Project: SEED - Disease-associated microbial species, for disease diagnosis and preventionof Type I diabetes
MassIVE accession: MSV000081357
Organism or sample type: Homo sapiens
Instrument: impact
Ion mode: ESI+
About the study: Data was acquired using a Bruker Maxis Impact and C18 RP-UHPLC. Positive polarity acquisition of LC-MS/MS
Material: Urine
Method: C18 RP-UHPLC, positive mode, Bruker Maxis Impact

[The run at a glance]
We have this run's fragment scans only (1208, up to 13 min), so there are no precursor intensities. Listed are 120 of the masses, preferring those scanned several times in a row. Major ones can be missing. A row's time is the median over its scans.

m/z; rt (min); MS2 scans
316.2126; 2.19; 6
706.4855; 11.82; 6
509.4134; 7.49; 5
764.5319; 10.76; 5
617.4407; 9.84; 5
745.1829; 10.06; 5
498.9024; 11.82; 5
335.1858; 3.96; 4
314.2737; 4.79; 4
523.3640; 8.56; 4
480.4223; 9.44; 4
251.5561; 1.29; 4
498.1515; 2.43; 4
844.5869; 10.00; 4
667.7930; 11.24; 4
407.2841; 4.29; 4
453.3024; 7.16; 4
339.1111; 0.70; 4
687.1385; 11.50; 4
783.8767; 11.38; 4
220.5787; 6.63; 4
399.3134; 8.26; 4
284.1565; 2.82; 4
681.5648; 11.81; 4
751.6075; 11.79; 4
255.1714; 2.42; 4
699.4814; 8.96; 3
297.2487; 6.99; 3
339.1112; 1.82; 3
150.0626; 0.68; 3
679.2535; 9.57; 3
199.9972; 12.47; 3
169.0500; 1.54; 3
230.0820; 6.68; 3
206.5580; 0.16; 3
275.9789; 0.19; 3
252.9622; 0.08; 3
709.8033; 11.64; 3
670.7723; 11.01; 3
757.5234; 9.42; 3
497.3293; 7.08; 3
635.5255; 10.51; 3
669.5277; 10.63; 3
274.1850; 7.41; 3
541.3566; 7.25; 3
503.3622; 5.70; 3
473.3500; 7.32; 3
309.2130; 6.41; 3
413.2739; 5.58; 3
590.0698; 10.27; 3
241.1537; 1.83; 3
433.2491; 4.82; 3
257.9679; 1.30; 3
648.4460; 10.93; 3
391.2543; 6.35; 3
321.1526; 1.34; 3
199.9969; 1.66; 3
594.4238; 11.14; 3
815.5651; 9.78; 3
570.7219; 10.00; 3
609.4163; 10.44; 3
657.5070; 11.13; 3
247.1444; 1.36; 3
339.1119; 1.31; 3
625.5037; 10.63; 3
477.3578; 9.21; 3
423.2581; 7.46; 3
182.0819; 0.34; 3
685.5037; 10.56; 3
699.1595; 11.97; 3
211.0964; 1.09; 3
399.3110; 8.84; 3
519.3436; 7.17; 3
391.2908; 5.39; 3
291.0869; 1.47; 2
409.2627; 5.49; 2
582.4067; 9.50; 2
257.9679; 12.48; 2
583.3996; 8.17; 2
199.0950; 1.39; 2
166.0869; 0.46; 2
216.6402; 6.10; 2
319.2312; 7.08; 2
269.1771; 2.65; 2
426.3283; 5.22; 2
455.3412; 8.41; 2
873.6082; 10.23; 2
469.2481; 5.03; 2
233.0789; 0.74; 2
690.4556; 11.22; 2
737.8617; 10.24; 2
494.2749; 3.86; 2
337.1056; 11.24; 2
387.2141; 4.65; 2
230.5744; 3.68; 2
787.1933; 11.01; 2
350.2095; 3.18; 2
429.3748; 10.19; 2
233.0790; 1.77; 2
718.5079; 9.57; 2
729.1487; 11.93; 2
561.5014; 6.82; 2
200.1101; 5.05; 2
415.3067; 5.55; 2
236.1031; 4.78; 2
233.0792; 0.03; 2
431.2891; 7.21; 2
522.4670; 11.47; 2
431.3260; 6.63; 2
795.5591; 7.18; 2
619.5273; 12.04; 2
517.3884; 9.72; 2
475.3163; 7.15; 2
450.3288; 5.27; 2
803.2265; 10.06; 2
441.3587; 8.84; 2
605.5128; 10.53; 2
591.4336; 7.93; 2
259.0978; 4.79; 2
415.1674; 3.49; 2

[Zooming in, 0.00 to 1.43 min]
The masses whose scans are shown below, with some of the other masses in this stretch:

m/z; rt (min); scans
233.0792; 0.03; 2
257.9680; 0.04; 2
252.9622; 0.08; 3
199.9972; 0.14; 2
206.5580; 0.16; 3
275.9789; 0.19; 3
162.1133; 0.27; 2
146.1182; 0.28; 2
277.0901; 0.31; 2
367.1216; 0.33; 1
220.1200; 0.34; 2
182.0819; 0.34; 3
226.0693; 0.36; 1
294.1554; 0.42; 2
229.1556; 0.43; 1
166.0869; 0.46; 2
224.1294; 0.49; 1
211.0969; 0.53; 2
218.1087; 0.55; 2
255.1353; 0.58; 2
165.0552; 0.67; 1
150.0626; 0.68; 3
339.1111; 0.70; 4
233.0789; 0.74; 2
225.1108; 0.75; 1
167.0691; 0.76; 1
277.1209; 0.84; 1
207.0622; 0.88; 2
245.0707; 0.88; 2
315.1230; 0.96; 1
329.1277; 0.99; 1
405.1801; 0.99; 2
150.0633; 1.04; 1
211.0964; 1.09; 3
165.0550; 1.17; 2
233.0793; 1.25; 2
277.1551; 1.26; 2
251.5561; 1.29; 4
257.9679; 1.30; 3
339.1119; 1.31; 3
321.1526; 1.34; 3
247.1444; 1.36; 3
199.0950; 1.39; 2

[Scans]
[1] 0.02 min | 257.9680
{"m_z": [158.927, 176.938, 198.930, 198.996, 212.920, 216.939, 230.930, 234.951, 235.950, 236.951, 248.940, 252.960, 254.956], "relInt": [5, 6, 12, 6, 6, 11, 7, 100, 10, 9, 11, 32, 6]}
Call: Reads as inorganic or metal-containing ion.

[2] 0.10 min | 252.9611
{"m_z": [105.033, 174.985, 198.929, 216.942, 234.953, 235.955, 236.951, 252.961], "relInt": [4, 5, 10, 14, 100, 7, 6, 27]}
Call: Reads as inorganic or metal-containing ion.

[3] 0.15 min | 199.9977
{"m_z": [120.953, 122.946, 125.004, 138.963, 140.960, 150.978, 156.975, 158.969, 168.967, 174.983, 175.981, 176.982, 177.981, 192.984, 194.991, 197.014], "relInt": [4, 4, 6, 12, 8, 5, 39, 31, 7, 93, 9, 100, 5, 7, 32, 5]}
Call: Reads as inorganic or metal-containing ion.

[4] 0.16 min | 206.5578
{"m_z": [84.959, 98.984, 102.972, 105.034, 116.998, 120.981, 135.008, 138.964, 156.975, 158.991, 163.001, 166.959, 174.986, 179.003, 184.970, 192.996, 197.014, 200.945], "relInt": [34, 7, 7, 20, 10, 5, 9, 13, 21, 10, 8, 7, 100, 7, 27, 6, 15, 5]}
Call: Reads as inorganic or metal-containing ion.

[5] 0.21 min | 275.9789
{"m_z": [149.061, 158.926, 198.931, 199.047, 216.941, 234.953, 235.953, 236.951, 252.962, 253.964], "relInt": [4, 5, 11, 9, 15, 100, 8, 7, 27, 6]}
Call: Reads as inorganic or metal-containing ion.

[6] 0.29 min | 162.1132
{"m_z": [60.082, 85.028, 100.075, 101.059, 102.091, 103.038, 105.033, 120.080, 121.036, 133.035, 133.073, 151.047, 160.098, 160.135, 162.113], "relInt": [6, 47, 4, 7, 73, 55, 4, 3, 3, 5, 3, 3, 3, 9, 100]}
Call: Composition C7H16NO3+; not identified further.
Peak assignments:
  m/z 162.113 C7H16NO3+ (precursor)
  m/z 103.038 C4H7O3+ (loss of C3H9N)
  m/z 102.091 C5H12NO+ (loss of C2H4O2)
  m/z 101.059 C5H9O2+ (loss of C2H7NO)
  m/z 100.075 C5H10NO+ (loss of C2H6O2)
  m/z 85.028 C4H5O2+
  m/z 60.082 C3H10N+ (loss of C4H6O3)

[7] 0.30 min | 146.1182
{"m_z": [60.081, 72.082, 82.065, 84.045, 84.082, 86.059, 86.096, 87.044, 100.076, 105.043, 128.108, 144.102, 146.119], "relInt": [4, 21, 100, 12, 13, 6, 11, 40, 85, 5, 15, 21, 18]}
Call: Composition C7H16NO2+; not identified further.
Peak assignments:
  m/z 146.119 C7H16NO2+ (precursor)
  m/z 128.108 C7H14NO+ (loss of H2O)
  m/z 100.076 C5H10NO+ (loss of C2H6O)
  m/z 87.044 C4H7O2+ (loss of C3H9N)
  m/z 86.096 C5H12N+ (loss of C2H4O2)
  m/z 86.059 C4H8NO+ (loss of C3H8O)
  m/z 84.082 C5H10N+ (loss of C2H6O2)
  m/z 84.045 C4H6NO+
  m/z 82.065 C5H8N+
  m/z 72.082 C4H10N+ (loss of C3H6O2)
  m/z 60.081 C3H10N+ (loss of C4H6O2)

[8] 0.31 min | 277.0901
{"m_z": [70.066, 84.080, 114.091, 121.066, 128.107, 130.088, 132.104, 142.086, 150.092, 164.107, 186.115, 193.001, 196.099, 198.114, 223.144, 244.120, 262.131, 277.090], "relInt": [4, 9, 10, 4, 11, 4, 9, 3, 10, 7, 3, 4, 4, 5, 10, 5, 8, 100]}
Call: By mass alone: 132.104 C6H14NO2+, 84.080 C5H10N+, 70.066 C4H8N+. No confident formula. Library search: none.

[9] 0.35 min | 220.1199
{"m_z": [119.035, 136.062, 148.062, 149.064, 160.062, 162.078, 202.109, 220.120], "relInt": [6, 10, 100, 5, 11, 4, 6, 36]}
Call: [M+H]+ of C10H13N5O; best candidate, uncertain: Zeatin, CC(=CCNc1nc[nH]c2ncnc1-2)CO. Class: Imidazopyrimidines.
Possible structures for C10H13N5O [M+H]+ (probability):
  0.58 Zeatin, CC(=CCNc1nc[nH]c2ncnc1-2)CO
  0.09 3-ethyl-1-(7H-purin-6-yl)azetidin-3-ol, CCC1(O)CN(c2ncnc3nc[nH]c23)C1
  0.33 something else
Peak assignments:
  m/z 220.120 C10H14N5O+ (precursor)
  m/z 202.109 C10H12N5+ (loss of H2O)
  m/z 162.078 C7H8N5+ (loss of C3H6O)
  m/z 160.062 C7H6N5+ (loss of C3H8O)
  m/z 148.062 C6H6N5+ (loss of C4H8O)
  m/z 136.062 C5H6N5+ (loss of C5H8O)
  m/z 119.035 C5H3N4+ (loss of C5H11NO)

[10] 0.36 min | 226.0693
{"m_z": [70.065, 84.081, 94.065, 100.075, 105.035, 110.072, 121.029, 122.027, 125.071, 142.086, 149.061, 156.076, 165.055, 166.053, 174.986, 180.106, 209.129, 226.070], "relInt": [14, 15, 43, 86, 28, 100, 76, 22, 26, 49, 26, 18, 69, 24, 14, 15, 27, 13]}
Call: Ion C8H13NNaO5+, likely [M+Na]+ of C8H13NO5; structure open. Class: Carboxylic acids and derivatives. Another ion of the same compound would help confirm this.
Peak assignments:
  m/z 226.070 C8H13NNaO5+ (precursor)
  m/z 142.086 C7H12NO2+ (loss of CHNaO3)
  m/z 121.029 C7H5O2+
  m/z 105.035 C7H5O+
  m/z 100.075 C5H10NO+ (loss of C3H3NaO4)
  m/z 94.065 C6H8N+ (loss of C2H5NaO5)
  m/z 84.081 C5H10N+ (loss of C3H3NaO5)
  m/z 70.065 C4H8N+ (loss of C4H5NaO5)

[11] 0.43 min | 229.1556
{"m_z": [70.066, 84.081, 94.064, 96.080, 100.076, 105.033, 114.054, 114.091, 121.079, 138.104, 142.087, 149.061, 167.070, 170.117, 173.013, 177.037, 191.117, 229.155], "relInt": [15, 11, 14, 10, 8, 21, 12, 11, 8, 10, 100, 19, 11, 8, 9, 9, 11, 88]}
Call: Composition C11H21N2O3+; not identified further. This scan alone may not settle the call.
Peak assignments:
  m/z 229.155 C11H21N2O3+ (precursor)
  m/z 170.117 C9H16NO2+ (loss of C2H5NO)
  m/z 142.087 C7H12NO2+ (loss of C4H9NO)
  m/z 114.091 C6H12NO+ (loss of C5H9NO2)
  m/z 114.054 C5H8NO2+ (loss of C6H13NO)
  m/z 105.033 C7H5O+
  m/z 100.076 C5H10NO+ (loss of C6H11NO2)
  m/z 96.080 C6H10N+ (loss of C5H11NO3)
  m/z 94.064 C6H8N+ (loss of C5H13NO3)
  m/z 84.081 C5H10N+ (loss of C6H11NO3)
  m/z 70.066 C4H8N+ (loss of C7H13NO3)

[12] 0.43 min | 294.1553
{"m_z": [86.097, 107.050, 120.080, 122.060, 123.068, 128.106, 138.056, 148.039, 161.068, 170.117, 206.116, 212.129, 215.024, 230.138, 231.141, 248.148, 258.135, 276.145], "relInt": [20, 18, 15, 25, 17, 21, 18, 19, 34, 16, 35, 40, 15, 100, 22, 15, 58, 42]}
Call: Ion C12H24NO7+, likely [M+H]+ of C12H23NO7; structure open.
Possible structures for C12H23NO7 [M+H]+ (probability):
  0.07 CC(C)CC(NC(C=O)C(O)C(O)C(O)CO)C(=O)O
  0.05 CCC(C)C(NC(C=O)C(O)C(O)C(O)CO)C(=O)O (in silico)
  0.05 CC(C)CC(NCC(=O)C(O)C(O)C(O)CO)C(=O)O
  0.03 CC(C)(C)C(N)C(=O)OCC(=O)C(O)C(O)C(O)CO
  0.80 something else
Peak assignments:
  m/z 276.145 C12H22NO6+ (loss of H2O)
  m/z 258.135 C12H20NO5+ (loss of 2 H2O)
  m/z 248.148 C11H22NO5+ (loss of CH2O2)
  m/z 230.138 C11H20NO4+ (loss of CH2O2 + H2O)
  m/z 212.129 C11H18NO3+
  m/z 170.117 C9H16NO2+ (loss of C3H8O5)
  m/z 148.039 C8H6NO2+
  m/z 138.056 C7H8NO2+
  m/z 128.106 C7H14NO+ (loss of C5H10O6)
  m/z 122.060 C7H8NO+
  m/z 120.080 C8H10N+
  m/z 107.050 C7H7O+
  m/z 86.097 C5H12N+

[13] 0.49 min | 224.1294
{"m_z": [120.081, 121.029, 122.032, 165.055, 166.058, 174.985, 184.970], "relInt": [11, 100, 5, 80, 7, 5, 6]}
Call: Ion C12H18NO3+, likely [M]+ of C12H18NO3; structure open.
Possible structures for C12H18NO3 [M]+ (probability):
  0.30 4-Hydroxybenzoylcholine, C[N+](C)(C)CCOC(=O)c1ccc(O)cc1
  0.70 something else
Peak assignments:
  m/z 165.055 C9H9O3+ (loss of C3H9N)
  m/z 121.029 C7H5O2+ (loss of C5H13NO)
  m/z 120.081 C8H10N+ (loss of C4H8O3)

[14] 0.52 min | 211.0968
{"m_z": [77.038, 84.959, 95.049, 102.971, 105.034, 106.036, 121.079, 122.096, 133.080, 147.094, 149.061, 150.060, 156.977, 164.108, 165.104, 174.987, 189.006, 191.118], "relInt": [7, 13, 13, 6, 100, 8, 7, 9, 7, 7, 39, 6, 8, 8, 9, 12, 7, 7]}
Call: Ion C11H15O4+, likely [M+H]+ of C11H14O4; structure open.
Possible structures for C11H14O4 [M+H]+ (probability):
  0.23 2-(2-Hydroxyethoxy)ethyl benzoate, O=C(OCCOCCO)c1ccccc1
  0.04 2,2-dimethoxyethyl benzoate, COC(COC(=O)c1ccccc1)OC
  0.03 2-(1-hydroxyethoxy)ethyl benzoate, CC(O)OCCOC(=O)c1ccccc1
  0.70 something else
Peak assignments:
  m/z 149.061 C9H9O2+ (loss of C2H6O2)
  m/z 105.034 C7H5O+ (loss of C4H10O3)
  m/z 95.049 C6H7O+ (loss of C5H8O3)
  m/z 77.038 C6H5+ (loss of C5H10O4)

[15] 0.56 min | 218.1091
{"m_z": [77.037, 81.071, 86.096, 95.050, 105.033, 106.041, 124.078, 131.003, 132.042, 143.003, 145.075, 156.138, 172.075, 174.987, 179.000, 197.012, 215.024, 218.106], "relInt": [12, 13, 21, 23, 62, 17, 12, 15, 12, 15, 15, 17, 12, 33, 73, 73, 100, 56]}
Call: By mass alone: 81.071 C6H9+. No confident formula. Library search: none.

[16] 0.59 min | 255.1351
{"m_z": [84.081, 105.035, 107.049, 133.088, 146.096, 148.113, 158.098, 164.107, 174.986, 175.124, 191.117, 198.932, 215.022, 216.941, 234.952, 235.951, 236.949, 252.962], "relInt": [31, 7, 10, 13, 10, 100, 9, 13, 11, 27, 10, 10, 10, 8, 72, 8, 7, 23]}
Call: Best ion formula, uncertain: C12H19N2O4+. This scan alone may not settle the call.
Peak assignments:
  m/z 191.117 C11H15N2O+ (loss of CH2O2 + H2O)
  m/z 175.124 C11H15N2+ (loss of CH4O4)
  m/z 164.107 C10H14NO+ (loss of C2H5NO3)
  m/z 158.098 C11H12N+
  m/z 148.113 C10H14N+ (loss of C2H5NO4)
  m/z 146.096 C10H12N+ (loss of C2H7NO4)
  m/z 133.088 C6H13O3+ (loss of C6H6N2O)
  m/z 107.049 C7H7O+ (loss of C5H12N2O3)
  m/z 105.035 C7H5O+ (loss of C5H14N2O3)
  m/z 84.081 C5H10N+ (loss of C7H9NO4)

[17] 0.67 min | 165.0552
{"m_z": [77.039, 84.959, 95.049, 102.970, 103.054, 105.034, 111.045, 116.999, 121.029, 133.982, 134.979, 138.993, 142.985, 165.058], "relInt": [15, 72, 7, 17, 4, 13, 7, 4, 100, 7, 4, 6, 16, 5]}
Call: Best ion formula, uncertain: C9H9O3+.
Peak assignments:
  m/z 121.029 C7H5O2+ (loss of C2H4O)
  m/z 111.045 C6H7O2+ (loss of C3H2O)
  m/z 105.034 C7H5O+ (loss of C2H4O2)
  m/z 103.054 C8H7+ (loss of CH2O3)
  m/z 95.049 C6H7O+ (loss of C3H2O2)
  m/z 77.039 C6H5+ (loss of C3H4O3)

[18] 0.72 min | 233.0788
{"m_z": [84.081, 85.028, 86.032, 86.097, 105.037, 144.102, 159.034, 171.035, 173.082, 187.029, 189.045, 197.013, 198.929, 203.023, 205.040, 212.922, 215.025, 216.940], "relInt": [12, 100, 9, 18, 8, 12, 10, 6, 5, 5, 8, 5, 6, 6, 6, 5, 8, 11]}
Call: By mass alone: 86.097 C5H12N+, 84.081 C5H10N+. No confident formula. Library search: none.

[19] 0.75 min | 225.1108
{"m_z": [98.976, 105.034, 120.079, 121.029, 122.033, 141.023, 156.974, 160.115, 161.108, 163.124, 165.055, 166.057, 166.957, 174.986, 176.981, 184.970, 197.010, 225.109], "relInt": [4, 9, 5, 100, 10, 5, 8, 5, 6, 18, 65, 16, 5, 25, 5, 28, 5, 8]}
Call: Ranked ion formulas (unconfirmed): C12H17O4+, score 0.10. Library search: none.

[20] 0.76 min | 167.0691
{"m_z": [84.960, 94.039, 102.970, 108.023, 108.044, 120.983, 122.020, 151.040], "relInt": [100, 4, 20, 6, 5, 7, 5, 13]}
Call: Reads as inorganic or metal-containing ion.

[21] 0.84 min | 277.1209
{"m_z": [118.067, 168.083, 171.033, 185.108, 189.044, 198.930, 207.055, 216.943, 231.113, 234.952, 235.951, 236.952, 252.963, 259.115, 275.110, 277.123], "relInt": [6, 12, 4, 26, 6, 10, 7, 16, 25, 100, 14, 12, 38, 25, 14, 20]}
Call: Reads as metal adduct ion.

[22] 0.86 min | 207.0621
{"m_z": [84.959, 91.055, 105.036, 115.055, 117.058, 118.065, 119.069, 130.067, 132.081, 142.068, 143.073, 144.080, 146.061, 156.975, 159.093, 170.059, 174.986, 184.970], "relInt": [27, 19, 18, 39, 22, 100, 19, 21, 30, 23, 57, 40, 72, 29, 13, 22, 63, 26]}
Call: Likely calcium adduct ion: CaC6H17NO2S+.

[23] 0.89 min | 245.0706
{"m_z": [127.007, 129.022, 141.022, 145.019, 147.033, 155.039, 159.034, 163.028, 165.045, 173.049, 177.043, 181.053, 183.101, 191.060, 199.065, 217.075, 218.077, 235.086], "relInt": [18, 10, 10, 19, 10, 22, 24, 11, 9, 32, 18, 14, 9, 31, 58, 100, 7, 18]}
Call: Neutral losses: CO to 217.075, CH2O2 to 199.065, CH2O2 + H2O to 181.053. Ranked ion formulas (unconfirmed): C8H13N4O3S+, score 0.55; C13H10FN2O2+, score 0.44. The first would be C8H12N4O3S as [M+H]+. Assuming C8H13N4O3S+: peaks explained: 217.075 C7H13N4O2S+, 199.065 C7H11N4OS+, 191.060 C5H11N4O2S+, 181.053 C7H9N4S+, 177.043 C4H9N4O2S+, 173.049 C5H9N4OS+, 159.034 C4H7N4OS+, 155.039 C5H7N4S+, 141.022 C4H5N4S+. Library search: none.

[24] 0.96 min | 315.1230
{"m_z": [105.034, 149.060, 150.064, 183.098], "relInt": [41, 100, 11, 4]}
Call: [M+H]+ of C18H18O5; best candidate, uncertain: Diethylene glycol dibenzoate, O=C(OCCOCCOC(=O)c1ccccc1)c1ccccc1. This scan alone may not settle the call.
Possible structures for C18H18O5 [M+H]+ (probability):
  0.66 Diethylene glycol dibenzoate, O=C(OCCOCCOC(=O)c1ccccc1)c1ccccc1
  0.34 something else
Peak assignments:
  m/z 149.060 C9H9O2+ (loss of C9H10O3)
  m/z 105.034 C7H5O+

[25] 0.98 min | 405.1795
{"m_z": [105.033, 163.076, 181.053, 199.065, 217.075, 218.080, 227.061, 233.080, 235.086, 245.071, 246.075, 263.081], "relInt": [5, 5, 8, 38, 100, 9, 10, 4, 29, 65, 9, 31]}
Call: Ranked ion formulas (unconfirmed): C24H25N2O4+, score 0.12. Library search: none.

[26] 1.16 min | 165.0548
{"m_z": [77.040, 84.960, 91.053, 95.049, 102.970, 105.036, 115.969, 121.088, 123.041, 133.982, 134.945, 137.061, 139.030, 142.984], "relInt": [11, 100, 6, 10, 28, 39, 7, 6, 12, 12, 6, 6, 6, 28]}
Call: Reads as inorganic or metal-containing ion.

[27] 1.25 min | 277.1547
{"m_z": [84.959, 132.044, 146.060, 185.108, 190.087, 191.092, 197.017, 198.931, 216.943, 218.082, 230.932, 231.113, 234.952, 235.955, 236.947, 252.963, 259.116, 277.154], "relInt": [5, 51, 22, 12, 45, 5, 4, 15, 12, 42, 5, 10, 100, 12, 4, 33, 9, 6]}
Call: Neutral losses: C2H6O to 231.113, C3H9N to 218.082. No confident formula. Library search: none.

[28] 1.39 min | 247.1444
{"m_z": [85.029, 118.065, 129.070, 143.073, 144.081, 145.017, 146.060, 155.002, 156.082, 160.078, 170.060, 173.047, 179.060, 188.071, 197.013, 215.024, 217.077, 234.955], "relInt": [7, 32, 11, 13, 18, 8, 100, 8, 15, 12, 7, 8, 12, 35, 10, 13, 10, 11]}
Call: Composition C14H19N2O2+; not identified further. Class: Carboxylic acids and derivatives.
Peak assignments:
  m/z 188.071 C11H10NO2+ (loss of C3H9N)
  m/z 170.060 C11H8NO+
  m/z 160.078 C10H10NO+ (loss of C4H9NO)
  m/z 156.082 C11H10N+ (loss of C3H9NO2)
  m/z 146.060 C9H8NO+ (loss of C5H11NO)
  m/z 144.081 C10H10N+ (loss of C4H9NO2)
  m/z 129.070 C10H9+ (loss of C4H10N2O2)
  m/z 118.065 C8H8N+ (loss of C6H11NO2)
  m/z 85.029 C4H5O2+ (loss of C10H14N2)

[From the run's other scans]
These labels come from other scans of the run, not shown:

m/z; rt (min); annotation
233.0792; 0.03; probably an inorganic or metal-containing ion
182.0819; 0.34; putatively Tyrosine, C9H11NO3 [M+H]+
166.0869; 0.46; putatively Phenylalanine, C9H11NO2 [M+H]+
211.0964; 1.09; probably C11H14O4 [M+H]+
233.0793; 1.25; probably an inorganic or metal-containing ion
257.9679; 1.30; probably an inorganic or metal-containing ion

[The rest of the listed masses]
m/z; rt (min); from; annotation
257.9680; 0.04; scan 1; probably an inorganic or metal-containing ion
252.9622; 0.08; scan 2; probably an inorganic or metal-containing ion
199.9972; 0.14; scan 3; probably an inorganic or metal-containing ion
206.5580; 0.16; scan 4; probably an inorganic or metal-containing ion
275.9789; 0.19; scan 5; probably an inorganic or metal-containing ion
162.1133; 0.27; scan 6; C7H16NO3+
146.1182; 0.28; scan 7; C7H16NO2+
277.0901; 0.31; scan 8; unknown
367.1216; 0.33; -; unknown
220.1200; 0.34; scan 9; tentatively Zeatin, C10H13N5O [M+H]+
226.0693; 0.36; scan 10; probably C8H13NO5 [M+Na]+
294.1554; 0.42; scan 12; probably C12H23NO7 [M+H]+
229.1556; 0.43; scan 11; probably C11H21N2O3+
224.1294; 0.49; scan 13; probably C12H18NO3 [M]+
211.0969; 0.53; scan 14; probably C11H14O4 [M+H]+
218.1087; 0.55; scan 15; unknown
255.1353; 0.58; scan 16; tentatively C12H19N2O4+
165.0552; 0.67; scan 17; tentatively C9H9O3+
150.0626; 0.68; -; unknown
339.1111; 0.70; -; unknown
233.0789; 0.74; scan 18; unknown
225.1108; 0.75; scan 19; unknown
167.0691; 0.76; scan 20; probably an inorganic or metal-containing ion
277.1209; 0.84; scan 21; probably a metal adduct ion
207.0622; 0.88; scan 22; probably a calcium adduct ion
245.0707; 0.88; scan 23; unknown
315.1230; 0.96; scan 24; tentatively Diethylene glycol dibenzoate, C18H18O5 [M+H]+, usually a lab contaminant
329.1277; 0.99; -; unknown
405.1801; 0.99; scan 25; unknown
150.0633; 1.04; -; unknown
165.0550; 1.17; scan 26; probably an inorganic or metal-containing ion
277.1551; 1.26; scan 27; unknown
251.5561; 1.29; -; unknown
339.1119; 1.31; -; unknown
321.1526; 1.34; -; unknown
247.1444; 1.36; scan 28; C14H19N2O2+
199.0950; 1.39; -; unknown